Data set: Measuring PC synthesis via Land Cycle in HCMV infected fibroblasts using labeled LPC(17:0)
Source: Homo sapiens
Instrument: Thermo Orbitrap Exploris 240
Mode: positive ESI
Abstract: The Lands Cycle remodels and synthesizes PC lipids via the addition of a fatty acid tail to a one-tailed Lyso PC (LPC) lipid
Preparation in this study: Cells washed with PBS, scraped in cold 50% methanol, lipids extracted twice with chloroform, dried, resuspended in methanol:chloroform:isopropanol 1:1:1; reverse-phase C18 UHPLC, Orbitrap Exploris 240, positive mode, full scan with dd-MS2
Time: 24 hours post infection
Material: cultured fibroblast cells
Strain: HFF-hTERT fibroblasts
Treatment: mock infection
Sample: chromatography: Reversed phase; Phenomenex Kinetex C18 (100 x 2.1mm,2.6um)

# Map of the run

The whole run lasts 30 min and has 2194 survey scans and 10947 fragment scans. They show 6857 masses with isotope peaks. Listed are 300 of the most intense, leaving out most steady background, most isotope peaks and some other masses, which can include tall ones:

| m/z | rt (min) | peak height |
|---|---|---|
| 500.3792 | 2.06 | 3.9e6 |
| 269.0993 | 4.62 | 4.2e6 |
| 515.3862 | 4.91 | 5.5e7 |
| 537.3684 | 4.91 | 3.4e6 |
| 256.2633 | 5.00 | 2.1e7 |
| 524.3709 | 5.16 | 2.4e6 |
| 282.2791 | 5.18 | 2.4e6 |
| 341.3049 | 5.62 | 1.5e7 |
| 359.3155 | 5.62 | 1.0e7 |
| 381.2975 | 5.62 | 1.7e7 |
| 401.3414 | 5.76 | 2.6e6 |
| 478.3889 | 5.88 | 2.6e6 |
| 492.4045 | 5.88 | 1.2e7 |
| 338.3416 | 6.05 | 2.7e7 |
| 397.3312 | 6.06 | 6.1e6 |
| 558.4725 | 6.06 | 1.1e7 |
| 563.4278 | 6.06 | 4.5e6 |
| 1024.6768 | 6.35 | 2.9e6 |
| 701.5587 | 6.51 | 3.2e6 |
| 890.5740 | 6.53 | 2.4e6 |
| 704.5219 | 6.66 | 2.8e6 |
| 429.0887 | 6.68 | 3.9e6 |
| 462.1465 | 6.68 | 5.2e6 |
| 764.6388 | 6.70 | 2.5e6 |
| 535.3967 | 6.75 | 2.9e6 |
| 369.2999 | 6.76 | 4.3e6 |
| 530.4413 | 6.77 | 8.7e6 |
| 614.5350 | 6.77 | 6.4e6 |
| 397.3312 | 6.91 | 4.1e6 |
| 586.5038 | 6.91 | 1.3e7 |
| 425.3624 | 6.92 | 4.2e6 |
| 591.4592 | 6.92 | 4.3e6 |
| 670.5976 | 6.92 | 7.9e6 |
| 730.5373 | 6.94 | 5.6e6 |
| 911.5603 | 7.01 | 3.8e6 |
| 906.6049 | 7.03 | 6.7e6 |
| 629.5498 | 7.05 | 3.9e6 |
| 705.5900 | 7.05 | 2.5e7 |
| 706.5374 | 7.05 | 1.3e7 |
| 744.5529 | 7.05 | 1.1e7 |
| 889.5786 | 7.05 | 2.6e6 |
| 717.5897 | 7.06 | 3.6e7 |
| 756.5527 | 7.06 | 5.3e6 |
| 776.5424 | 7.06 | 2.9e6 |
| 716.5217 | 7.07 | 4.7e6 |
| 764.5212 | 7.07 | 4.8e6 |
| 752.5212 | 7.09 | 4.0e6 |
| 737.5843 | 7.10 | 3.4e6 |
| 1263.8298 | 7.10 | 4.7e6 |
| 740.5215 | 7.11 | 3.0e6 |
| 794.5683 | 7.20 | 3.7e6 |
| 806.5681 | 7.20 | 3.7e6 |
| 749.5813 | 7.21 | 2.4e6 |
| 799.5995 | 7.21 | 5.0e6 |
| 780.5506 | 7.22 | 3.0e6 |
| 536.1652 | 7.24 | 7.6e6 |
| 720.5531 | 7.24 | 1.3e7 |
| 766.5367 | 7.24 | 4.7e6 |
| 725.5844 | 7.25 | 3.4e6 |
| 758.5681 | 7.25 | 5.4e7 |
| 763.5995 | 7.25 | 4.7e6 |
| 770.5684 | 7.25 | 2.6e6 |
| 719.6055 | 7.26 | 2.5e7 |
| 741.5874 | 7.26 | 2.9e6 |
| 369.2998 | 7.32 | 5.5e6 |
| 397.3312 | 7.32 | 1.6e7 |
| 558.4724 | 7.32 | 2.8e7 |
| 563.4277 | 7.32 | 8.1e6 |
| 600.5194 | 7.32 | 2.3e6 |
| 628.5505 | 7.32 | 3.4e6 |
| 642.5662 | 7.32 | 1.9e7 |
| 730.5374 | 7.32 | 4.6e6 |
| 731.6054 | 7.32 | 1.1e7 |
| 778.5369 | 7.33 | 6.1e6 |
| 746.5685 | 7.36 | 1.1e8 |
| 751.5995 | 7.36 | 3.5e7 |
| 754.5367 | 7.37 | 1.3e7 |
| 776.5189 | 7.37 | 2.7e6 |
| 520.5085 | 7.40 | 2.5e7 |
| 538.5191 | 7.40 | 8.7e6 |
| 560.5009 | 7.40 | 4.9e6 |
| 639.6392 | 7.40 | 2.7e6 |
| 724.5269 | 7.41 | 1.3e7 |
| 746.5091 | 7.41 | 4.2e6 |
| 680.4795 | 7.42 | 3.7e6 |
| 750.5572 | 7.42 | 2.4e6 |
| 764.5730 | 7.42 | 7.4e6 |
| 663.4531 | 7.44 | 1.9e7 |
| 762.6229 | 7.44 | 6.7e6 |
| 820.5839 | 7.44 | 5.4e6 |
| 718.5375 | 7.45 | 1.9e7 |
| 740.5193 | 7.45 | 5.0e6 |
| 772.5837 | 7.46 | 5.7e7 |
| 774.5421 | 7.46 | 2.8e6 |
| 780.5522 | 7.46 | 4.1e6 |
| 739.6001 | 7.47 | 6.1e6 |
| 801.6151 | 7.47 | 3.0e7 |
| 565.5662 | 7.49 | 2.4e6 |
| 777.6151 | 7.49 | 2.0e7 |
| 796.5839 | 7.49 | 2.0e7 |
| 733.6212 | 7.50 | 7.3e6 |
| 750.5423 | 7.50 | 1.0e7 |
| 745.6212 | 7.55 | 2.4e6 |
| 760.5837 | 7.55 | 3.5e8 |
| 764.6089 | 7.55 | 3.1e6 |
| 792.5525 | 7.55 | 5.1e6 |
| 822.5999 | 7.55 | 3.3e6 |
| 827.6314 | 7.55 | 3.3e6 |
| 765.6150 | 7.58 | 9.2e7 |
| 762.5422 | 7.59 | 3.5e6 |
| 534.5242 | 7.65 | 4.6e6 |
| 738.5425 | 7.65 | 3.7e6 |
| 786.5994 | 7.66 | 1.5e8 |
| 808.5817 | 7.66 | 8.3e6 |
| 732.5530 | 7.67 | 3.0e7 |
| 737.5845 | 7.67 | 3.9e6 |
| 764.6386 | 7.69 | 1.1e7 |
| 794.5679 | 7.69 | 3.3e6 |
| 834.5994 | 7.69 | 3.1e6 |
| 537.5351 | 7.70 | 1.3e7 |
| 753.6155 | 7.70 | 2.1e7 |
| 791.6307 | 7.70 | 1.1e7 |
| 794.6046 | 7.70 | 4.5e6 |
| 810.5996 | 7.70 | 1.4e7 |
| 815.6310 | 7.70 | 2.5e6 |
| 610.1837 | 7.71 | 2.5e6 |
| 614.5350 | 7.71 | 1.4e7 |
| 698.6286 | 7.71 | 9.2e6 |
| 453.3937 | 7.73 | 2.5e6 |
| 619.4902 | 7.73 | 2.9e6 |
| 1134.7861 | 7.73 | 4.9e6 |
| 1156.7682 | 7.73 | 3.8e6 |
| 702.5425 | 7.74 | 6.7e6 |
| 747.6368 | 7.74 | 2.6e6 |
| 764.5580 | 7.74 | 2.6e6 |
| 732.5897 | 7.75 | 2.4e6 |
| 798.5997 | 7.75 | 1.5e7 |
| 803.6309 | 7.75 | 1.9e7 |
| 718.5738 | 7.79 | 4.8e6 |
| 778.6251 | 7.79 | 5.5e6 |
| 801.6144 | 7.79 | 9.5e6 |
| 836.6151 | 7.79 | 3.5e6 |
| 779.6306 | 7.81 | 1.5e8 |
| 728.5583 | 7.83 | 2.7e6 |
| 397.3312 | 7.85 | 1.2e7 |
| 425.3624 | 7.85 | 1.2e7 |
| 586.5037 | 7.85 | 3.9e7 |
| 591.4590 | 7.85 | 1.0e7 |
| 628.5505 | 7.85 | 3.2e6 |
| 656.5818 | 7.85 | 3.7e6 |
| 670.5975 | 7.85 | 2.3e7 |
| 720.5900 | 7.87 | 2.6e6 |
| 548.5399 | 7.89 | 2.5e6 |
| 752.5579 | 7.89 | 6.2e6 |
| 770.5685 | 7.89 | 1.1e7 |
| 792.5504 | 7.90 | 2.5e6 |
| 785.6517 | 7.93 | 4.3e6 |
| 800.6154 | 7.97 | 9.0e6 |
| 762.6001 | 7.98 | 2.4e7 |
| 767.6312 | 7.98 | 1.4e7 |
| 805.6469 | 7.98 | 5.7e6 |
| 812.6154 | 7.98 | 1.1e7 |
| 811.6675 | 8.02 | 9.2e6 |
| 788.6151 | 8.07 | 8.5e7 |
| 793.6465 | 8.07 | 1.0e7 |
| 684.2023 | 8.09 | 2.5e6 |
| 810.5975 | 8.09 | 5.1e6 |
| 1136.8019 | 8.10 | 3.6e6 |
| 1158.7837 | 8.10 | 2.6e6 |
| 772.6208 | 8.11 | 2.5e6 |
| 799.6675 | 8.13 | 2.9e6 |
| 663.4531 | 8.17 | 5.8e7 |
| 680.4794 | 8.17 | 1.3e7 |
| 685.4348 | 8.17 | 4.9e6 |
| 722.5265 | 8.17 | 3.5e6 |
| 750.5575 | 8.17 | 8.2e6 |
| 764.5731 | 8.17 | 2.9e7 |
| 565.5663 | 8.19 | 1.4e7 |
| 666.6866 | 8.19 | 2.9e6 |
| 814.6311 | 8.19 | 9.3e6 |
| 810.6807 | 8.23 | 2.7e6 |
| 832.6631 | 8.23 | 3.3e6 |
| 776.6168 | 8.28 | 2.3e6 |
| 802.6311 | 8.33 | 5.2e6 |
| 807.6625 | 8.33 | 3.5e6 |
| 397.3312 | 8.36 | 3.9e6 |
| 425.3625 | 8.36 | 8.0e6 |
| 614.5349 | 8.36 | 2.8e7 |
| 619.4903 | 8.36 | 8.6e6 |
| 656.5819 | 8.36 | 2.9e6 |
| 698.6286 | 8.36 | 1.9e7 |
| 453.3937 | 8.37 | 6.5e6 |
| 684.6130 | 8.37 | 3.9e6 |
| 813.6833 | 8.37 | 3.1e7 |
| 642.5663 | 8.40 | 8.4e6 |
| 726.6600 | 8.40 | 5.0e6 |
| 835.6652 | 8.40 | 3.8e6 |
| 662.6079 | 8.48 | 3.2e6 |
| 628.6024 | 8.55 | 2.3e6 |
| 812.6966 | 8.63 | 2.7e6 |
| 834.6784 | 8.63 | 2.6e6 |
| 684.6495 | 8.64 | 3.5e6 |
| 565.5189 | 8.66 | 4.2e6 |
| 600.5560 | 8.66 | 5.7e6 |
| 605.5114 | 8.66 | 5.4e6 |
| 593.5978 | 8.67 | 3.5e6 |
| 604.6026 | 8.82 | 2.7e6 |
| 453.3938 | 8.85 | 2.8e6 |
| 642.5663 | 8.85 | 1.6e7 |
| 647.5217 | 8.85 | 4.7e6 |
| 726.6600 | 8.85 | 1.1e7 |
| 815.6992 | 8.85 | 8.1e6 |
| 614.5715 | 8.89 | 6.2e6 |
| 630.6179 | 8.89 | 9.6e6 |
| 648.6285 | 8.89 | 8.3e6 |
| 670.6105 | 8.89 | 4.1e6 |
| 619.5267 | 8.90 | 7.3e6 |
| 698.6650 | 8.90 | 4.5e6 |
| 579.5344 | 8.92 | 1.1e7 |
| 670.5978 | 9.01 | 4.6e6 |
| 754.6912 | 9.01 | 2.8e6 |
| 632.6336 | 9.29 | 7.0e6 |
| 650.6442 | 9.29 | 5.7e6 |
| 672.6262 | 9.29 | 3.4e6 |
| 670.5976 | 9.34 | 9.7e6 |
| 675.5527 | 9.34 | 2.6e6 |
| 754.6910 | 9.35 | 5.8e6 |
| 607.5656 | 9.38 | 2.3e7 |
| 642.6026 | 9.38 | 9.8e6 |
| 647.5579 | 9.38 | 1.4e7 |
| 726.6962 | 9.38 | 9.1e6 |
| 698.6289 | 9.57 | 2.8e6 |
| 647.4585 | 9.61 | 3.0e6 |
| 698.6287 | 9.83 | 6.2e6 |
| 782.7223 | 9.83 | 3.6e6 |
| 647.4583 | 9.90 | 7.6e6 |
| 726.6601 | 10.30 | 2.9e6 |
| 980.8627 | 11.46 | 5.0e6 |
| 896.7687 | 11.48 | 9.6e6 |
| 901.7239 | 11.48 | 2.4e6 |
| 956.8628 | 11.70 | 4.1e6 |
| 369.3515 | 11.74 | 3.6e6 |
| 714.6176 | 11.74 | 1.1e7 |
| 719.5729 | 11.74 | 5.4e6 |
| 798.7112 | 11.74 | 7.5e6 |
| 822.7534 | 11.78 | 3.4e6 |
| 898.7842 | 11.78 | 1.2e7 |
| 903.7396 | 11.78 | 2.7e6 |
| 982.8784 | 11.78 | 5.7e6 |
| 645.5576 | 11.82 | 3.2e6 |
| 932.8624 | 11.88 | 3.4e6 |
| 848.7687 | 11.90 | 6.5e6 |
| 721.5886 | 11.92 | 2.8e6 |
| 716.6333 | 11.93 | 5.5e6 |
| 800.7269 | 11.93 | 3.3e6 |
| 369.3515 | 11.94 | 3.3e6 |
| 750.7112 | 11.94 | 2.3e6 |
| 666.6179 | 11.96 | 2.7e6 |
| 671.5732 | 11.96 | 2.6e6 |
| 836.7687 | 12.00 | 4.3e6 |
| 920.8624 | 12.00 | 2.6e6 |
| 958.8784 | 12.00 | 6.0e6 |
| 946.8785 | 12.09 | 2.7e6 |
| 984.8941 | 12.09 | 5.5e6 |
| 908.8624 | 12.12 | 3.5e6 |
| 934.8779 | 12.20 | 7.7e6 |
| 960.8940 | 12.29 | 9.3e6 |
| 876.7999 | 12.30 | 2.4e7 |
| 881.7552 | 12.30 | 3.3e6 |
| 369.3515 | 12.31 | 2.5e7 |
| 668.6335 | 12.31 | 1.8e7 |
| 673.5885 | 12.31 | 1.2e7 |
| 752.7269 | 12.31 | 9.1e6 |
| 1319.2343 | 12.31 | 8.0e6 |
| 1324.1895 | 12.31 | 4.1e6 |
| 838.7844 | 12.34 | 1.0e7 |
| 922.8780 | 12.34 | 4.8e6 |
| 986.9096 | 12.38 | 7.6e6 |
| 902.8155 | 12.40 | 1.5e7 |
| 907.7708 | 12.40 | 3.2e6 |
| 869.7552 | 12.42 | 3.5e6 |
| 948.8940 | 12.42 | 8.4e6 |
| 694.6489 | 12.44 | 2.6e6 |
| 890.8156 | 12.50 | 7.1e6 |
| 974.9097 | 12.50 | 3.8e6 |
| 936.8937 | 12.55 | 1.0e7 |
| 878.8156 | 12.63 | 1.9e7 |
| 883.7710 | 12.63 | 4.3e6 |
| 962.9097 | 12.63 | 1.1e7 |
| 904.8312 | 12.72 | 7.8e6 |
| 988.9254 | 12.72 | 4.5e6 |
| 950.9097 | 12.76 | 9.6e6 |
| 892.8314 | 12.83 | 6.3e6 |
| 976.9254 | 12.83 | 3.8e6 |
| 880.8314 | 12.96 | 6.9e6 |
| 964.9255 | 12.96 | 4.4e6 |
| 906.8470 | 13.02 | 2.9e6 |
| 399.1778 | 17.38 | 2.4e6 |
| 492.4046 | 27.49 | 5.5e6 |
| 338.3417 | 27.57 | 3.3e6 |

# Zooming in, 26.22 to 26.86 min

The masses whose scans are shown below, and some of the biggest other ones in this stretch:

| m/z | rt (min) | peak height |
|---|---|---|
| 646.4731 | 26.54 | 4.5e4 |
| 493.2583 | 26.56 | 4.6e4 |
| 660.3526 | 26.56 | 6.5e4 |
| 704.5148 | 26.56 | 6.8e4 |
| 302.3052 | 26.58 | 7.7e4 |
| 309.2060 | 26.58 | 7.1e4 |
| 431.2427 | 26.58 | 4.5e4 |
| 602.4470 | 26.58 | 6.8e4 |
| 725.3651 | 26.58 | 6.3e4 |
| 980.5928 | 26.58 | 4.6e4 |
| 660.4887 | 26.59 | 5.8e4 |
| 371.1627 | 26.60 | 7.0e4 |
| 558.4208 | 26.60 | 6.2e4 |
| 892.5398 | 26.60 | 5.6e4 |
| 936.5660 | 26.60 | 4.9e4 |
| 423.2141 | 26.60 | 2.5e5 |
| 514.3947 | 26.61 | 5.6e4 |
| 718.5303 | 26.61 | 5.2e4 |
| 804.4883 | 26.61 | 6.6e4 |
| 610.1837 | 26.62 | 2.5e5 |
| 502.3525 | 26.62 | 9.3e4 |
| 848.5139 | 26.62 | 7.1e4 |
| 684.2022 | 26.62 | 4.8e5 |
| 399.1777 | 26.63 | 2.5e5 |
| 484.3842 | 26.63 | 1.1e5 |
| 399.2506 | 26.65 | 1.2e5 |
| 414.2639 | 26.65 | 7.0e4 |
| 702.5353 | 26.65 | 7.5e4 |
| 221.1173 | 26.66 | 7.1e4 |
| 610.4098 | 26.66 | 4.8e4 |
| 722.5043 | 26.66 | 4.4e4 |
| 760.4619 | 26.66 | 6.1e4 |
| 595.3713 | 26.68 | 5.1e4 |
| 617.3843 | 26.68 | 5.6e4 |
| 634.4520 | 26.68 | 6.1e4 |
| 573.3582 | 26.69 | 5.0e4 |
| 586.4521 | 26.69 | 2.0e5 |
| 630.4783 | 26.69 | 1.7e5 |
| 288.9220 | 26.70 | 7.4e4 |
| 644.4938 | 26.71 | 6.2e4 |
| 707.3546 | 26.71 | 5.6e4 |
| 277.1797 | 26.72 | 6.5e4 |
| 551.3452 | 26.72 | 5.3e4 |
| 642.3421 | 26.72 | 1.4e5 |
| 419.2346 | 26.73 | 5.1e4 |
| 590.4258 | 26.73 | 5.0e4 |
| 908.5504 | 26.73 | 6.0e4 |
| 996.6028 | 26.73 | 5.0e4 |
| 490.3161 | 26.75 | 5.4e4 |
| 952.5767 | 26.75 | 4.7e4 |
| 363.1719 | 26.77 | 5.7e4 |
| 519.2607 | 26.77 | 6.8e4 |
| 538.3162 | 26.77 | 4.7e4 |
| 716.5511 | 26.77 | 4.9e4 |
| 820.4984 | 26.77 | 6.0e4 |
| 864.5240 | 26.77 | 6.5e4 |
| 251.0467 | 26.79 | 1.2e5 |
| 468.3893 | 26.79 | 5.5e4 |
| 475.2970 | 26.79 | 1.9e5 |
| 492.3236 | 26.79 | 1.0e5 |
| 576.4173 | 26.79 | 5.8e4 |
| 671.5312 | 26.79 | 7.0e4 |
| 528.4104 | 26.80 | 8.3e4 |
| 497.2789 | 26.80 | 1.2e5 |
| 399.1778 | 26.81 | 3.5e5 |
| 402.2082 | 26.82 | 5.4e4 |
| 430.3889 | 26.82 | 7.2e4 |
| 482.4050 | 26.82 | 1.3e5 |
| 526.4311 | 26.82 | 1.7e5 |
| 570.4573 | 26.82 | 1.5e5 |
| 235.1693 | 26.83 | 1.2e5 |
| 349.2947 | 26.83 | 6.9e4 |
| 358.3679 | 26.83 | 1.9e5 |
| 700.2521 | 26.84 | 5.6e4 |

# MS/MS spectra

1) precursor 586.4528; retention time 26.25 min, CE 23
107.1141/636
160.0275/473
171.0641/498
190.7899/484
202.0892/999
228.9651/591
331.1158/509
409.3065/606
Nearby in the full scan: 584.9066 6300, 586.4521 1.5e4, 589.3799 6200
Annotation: Composition C29H64NO10+; not identified further. This scan alone may not settle the call. Much of the strong signal is not assigned to this ion.

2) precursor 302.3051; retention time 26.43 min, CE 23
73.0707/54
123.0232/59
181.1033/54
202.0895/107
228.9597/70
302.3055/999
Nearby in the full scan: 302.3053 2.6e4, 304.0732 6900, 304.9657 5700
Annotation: Tentative composition C18H40NO2+.

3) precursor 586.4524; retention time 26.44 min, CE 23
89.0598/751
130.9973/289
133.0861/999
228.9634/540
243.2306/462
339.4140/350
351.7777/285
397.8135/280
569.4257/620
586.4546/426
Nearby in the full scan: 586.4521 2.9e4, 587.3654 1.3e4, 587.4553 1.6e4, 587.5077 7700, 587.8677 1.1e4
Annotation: Likely formula C29H60O10 ([M+NH4]+, ion C29H64NO10+). Class: Organooxygen compounds.
Peaks: 89.0598 C4H9O2+; 130.9973 C4H3O5+; 133.0861 C6H13O3+; 569.4257 C29H61O10+ (loss of NH3); 586.4546 C29H64NO10+ precursor
Ranked candidates for C29H60O10 [M+NH4]+: CCCCCCCCCCCOCCOCCOCCOCCOCCOCCOCCOCCOCCO: 0.52; other: 0.48

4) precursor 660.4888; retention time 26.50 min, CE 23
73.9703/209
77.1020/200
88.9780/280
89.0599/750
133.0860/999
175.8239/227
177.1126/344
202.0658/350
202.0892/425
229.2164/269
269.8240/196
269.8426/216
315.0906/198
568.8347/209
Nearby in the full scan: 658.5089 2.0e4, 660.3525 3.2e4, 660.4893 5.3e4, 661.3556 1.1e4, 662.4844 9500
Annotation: [M+NH4]+ of C32H66O12; a weak lead is CCCCCCCCCCOCCOCCOCCOCCOCCOCCOCCOCCOCCOCCOCCO or something close to it.

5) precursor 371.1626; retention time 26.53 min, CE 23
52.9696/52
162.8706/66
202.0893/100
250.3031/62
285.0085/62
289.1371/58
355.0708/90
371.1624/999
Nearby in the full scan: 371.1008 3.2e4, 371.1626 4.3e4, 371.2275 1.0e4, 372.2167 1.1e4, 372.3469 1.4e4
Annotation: Reads as siloxane background ion. This scan alone may not settle the call.

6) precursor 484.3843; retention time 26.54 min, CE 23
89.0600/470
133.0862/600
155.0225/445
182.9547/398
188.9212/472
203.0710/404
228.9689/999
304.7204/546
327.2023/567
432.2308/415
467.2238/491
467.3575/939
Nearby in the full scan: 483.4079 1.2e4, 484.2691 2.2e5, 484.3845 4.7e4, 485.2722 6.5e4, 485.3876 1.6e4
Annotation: Tentative composition C24H54NO8+. This scan alone may not settle the call. The spectrum may be mixed.

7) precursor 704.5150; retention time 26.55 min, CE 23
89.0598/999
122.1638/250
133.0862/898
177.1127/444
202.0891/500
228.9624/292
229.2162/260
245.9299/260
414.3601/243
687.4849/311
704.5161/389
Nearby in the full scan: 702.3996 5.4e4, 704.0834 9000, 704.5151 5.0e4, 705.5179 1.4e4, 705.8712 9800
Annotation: Tentative composition C34H74NO13+.
Peaks: 89.0598 C4H9O2+; 133.0862 C6H13O3+; 177.1127 C8H17O4+; 229.2162 C14H29O2+; 704.5161 C34H74NO13+ precursor
Ranked candidates for C34H70O13 [M+NH4]+: CCCCCCCCCCOCCOCCOCCOCCOCCOCCOCCOCCOCCOCCOCCOCCO: 0.19; other: 0.81

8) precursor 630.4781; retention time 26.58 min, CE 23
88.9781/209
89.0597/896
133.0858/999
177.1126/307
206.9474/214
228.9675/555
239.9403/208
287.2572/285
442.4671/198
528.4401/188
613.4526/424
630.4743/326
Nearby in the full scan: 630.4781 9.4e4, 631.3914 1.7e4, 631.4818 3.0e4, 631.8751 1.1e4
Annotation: Likely formula C31H64O11 ([M+NH4]+, ion C31H68NO11+). Class: Organooxygen compounds.
Peaks: 89.0597 C4H9O2+; 133.0858 C6H13O3+; 177.1126 C8H17O4+; 287.2572 C17H35O3+; 613.4526 C31H65O11+ (loss of NH3); 630.4743 C31H68NO11+ precursor
Ranked candidates for C31H64O11 [M+NH4]+: CCCCCCCCCCCOCCOCCOCCOCCOCCOCCOCCOCCOCCOCCO: 0.51; other: 0.49

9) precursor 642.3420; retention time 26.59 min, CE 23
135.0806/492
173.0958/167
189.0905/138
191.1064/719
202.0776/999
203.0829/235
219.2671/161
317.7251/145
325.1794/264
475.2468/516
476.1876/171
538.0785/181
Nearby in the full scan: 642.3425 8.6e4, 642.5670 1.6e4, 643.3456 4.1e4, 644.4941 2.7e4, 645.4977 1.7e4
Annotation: [M+NH4]+ of C39H44O7; best candidate, uncertain: CC(C)(c1ccc(OCC(O)COc2ccc(C(C)(C)c3ccc(OCC4CO4)cc3)cc2)cc1)c1ccc(OCC2CO2)cc1. Class: Benzene and substituted derivatives.
Peaks: 135.0806 C9H11O+; 173.0958 C12H13O+; 189.0905 C12H13O2+; 191.1064 C12H15O2+; 202.0776 C16H10+•; 325.1794 C21H25O3+; 475.2468 C30H35O5+
Ranked candidates for C39H44O7 [M+NH4]+: CC(C)(c1ccc(OCC(O)COc2ccc(C(C)(C)c3ccc(OCC4CO4)cc3)cc2)cc1)c1ccc(OCC2CO2)cc1: 0.55; other: 0.45

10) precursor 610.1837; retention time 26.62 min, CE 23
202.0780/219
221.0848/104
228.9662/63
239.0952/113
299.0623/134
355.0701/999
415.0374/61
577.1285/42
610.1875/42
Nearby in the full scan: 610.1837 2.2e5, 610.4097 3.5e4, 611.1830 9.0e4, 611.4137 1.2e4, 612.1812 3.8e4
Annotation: Reads as siloxane background ion.

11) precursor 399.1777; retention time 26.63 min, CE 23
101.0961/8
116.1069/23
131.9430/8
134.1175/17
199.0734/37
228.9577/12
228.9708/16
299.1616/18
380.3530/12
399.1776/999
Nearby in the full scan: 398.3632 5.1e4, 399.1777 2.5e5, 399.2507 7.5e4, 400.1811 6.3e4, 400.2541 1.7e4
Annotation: Tentative composition C21H28NaO6+. This scan alone may not settle the call.

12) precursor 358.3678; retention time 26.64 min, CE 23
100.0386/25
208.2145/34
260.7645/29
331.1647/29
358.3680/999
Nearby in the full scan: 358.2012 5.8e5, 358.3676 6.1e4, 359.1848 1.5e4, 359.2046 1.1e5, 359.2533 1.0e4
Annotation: Tentative composition C22H48NO2+. The spectrum may be mixed.

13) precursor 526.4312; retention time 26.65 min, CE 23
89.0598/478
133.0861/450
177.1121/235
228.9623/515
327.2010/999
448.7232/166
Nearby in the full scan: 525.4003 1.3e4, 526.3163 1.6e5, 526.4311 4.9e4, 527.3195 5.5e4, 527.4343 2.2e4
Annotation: Likely formula C27H56O8 ([M+NH4]+, ion C27H60NO8+). Class: Organooxygen compounds.
Peaks: 327.2010 C14H31O8+
Ranked candidates for C27H56O8 [M+NH4]+: CCCCCCCCCCCCCOCCOCCOCCOCCOCCOCCOCCO: 0.19; CCCCCCCCCCCC(C)OCCOCCOCCOCCOCCOCCOCCO (in silico): 0.10; other: 0.71

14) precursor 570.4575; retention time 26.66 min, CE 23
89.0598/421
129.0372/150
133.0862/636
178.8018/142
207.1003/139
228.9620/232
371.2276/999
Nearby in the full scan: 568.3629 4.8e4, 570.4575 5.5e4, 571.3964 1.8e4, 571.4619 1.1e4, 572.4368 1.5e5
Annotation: Tentative composition C29H64NO9+.
Peaks: 89.0598 C4H9O2+; 133.0862 C6H13O3+; 371.2276 C16H35O9+

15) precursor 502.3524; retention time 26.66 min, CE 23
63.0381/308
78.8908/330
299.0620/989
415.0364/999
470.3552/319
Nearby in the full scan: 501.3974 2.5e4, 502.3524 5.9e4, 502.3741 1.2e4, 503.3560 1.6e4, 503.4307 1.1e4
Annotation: Reads as siloxane background ion. This scan alone may not settle the call.

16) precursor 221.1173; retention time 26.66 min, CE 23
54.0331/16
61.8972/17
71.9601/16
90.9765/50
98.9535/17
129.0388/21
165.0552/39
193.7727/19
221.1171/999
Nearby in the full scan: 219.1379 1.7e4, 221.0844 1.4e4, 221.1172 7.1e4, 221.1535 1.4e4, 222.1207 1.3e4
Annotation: Tentative composition C13H17O3+. This scan alone may not settle the call.

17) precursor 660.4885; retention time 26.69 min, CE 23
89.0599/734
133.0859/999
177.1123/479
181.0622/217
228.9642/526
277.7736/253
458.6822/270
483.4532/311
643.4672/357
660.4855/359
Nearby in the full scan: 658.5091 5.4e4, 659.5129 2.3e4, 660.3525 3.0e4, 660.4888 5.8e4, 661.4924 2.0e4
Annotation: Likely formula C32H66O12 ([M+NH4]+, ion C32H70NO12+). This scan alone may not settle the call.
Peaks: 89.0599 C4H9O2+; 133.0859 C6H13O3+; 177.1123 C8H17O4+; 660.4855 C32H70NO12+ precursor
Ranked candidates for C32H66O12 [M+NH4]+: CCCCCCCCCCOCCOCCOCCOCCOCCOCCOCCOCCOCCOCCOCCO: 0.40; other: 0.60

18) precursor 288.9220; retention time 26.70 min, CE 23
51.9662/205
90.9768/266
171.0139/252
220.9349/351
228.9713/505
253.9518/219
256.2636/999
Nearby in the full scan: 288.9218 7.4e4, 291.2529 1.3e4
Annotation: Reads as inorganic or metal-containing ion.

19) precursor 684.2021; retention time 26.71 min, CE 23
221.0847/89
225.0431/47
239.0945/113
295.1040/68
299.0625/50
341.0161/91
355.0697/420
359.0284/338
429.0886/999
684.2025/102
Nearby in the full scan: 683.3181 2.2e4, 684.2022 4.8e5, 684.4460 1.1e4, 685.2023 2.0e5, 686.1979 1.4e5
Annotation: Reads as siloxane background ion.

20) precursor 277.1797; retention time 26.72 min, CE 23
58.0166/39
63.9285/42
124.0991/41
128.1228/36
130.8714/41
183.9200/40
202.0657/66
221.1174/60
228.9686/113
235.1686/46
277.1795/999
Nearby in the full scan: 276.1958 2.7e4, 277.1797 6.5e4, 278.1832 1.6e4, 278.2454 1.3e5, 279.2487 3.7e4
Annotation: Composition C17H25O3+; not identified further. This scan alone may not settle the call.

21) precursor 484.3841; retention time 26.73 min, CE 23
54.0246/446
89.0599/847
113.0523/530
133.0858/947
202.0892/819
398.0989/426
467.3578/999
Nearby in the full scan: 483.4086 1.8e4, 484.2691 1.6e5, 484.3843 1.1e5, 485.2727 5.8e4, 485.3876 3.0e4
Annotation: Tentative composition C24H54NO8+. The spectrum may be mixed.
Peaks: 89.0599 C4H9O2+; 133.0858 C6H13O3+; 467.3578 C24H51O8+ (loss of NH3)
Ranked candidates for C24H50O8 [M+NH4]+: CCCCCCCCCCOCCOCCOCCOCCOCCOCCOCCO: 0.37; other: 0.63

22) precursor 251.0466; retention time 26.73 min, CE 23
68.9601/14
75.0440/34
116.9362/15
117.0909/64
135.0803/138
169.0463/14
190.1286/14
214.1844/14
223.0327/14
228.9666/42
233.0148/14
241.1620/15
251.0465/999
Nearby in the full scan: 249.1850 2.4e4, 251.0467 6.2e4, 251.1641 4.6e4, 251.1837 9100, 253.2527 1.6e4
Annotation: No confident formula. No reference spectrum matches.

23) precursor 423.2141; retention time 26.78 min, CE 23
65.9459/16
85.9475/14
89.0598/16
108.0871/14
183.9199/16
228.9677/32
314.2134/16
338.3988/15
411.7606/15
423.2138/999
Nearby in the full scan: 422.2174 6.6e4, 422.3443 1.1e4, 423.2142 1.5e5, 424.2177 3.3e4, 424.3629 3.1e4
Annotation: Tentative composition C24H32NaO5+. This ion alone may not settle the call.

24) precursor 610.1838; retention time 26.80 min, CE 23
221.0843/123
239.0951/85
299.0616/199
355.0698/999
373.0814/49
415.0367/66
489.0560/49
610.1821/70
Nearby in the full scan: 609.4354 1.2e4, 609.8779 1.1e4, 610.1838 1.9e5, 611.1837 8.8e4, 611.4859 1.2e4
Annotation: Reads as siloxane background ion.

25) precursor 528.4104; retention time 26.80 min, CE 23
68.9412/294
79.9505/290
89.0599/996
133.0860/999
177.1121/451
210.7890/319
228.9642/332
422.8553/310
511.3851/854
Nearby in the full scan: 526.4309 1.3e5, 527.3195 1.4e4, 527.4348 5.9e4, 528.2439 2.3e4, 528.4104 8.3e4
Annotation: [M+NH4]+ of C26H54O9; a weak lead is CCCCCCCCCCOCCOCCOCCOCCOCCOCCOCCOCCO or something close to it. Class: Organooxygen compounds.
Peaks: 89.0599 C4H9O2+; 133.0860 C6H13O3+; 177.1121 C8H17O4+; 511.3851 C26H55O9+ (loss of NH3)
Ranked candidates for C26H54O9 [M+NH4]+: CCCCCCCCCCOCCOCCOCCOCCOCCOCCOCCOCCO: 0.40; other: 0.60

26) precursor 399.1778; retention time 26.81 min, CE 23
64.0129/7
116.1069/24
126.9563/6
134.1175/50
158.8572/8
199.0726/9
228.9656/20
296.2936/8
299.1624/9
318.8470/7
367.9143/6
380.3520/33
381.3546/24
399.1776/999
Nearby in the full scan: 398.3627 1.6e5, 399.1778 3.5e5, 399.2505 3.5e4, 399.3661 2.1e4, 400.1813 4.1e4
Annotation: No confident formula. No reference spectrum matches.

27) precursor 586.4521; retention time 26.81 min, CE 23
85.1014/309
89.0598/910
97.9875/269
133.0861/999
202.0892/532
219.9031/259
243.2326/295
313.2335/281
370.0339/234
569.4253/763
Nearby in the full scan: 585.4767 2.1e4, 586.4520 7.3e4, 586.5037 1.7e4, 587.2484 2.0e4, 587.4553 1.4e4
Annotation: Composition C29H64NO10+; not identified further. Class: Organooxygen compounds.
Peaks: 85.1014 C6H13+; 89.0598 C4H9O2+; 133.0861 C6H13O3+; 243.2326 C15H31O2+; 569.4253 C29H61O10+ (loss of NH3)

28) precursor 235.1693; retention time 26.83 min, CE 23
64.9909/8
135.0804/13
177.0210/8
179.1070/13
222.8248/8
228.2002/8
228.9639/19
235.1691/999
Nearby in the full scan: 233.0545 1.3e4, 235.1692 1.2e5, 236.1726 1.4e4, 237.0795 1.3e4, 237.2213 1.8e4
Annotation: Composition C15H23O2+; not identified further. This scan alone may not settle the call.

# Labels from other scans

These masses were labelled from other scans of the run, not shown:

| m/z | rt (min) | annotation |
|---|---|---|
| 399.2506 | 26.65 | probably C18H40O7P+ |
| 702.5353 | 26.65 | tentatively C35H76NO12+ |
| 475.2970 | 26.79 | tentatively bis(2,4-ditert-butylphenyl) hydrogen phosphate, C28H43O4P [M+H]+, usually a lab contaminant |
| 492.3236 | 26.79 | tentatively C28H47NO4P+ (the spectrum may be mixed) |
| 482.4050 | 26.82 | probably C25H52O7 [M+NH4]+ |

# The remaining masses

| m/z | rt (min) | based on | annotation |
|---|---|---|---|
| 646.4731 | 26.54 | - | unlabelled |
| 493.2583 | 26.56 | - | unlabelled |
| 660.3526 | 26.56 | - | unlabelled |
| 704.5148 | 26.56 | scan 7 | tentatively C34H74NO13+ |
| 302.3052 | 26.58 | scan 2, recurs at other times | tentatively C18H40NO2+ (perhaps background, or a peak's tail) |
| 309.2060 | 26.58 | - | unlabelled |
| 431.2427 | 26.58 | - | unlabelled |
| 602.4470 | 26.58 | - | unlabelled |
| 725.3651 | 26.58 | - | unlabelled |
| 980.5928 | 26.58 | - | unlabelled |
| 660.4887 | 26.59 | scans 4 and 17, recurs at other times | tentatively CCCCCCCCCCOCCOCCOCCOCCOCCOCCOCCOCCOCCOCCOCCO or an isomer, C32H66O12 [M+NH4]+, usually a lab contaminant (perhaps background, or a peak's tail) |
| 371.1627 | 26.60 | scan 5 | probably a siloxane background ion |
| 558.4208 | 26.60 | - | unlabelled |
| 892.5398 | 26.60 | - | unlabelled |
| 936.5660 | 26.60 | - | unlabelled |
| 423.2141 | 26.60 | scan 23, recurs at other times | tentatively C24H32NaO5+ (perhaps background, or a peak's tail) |
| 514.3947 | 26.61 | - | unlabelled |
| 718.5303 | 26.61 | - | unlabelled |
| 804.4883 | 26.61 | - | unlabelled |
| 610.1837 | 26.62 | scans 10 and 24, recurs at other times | probably a siloxane background ion (perhaps background, or a peak's tail) |
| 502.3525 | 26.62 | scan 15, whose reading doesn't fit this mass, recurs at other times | unlabelled (perhaps background, or a peak's tail) |
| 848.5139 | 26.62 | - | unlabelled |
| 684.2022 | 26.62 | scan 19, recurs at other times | probably a siloxane background ion (perhaps background, or a peak's tail) |
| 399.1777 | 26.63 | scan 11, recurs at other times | tentatively C21H28NaO6+ (perhaps background, or a peak's tail) |
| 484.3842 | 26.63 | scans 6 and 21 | tentatively C24H54NO8+ (the spectrum may be mixed) |
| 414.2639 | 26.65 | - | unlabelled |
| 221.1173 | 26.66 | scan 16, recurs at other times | tentatively C13H17O3+ (perhaps background, or a peak's tail) |
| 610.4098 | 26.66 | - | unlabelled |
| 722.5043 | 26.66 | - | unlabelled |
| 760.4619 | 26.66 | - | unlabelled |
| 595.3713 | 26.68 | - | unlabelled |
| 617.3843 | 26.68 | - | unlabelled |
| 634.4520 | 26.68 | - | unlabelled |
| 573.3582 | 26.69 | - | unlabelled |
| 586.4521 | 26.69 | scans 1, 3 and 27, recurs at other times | probably C29H60O10 [M+NH4]+ (perhaps background, or a peak's tail) |
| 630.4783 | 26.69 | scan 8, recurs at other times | probably C31H64O11 [M+NH4]+ (perhaps background, or a peak's tail) |
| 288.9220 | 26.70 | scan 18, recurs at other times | probably an inorganic or metal-containing ion (perhaps background, or a peak's tail) |
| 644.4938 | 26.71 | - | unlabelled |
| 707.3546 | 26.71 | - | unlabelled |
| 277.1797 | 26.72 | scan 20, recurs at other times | probably C17H25O3+ (perhaps background, or a peak's tail) |
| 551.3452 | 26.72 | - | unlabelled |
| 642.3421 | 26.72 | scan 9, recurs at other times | tentatively CC(C)(c1ccc(OCC(O)COc2ccc(C(C)(C)c3ccc(OCC4CO4)cc3)cc2)cc1)c1ccc(OCC2CO2)cc1, C39H44O7 [M+NH4]+, usually a lab contaminant (perhaps background, or a peak's tail) |
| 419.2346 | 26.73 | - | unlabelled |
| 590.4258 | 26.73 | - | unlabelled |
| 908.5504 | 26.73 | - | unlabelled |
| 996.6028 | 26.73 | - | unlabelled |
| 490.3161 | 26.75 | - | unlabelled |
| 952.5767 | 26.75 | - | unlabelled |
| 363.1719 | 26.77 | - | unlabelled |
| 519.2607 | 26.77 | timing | probably [M+2Na-H]+ of the molecule that gives 475.2970 (C28H43O4P), usually a lab contaminant |
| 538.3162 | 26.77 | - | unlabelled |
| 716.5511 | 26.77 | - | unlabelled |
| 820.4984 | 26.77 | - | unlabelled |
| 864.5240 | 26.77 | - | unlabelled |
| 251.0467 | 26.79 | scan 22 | unlabelled |
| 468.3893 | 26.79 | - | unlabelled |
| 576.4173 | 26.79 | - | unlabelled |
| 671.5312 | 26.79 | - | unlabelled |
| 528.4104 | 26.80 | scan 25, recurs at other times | tentatively CCCCCCCCCCOCCOCCOCCOCCOCCOCCOCCOCCO or an isomer, C26H54O9 [M+NH4]+, usually a lab contaminant (perhaps background, or a peak's tail) |
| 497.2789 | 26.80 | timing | probably [M+Na]+ of the molecule that gives 475.2970 (C28H43O4P), usually a lab contaminant |
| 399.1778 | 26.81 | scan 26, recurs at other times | unlabelled (perhaps background, or a peak's tail) |
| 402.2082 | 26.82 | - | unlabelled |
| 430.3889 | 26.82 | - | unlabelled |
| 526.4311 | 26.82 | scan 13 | probably C27H56O8 [M+NH4]+ |
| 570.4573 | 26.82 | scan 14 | tentatively C29H64NO9+ |
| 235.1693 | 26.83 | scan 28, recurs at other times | probably C15H23O2+ (perhaps background, or a peak's tail) |
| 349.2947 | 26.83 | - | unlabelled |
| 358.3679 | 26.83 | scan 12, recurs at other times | tentatively C22H48NO2+ (the spectrum may be mixed) (perhaps background, or a peak's tail) |
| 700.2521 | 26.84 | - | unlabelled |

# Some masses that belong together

- At 26.79 min, 3 masses probably come from one molecule, tentatively bis(2,4-ditert-butylphenyl) hydrogen phosphate (C28H43O4P), usually a lab contaminant: 475.2970 [M+H]+, 497.2789 [M+Na]+ and 519.2607 [M+2Na-H]+.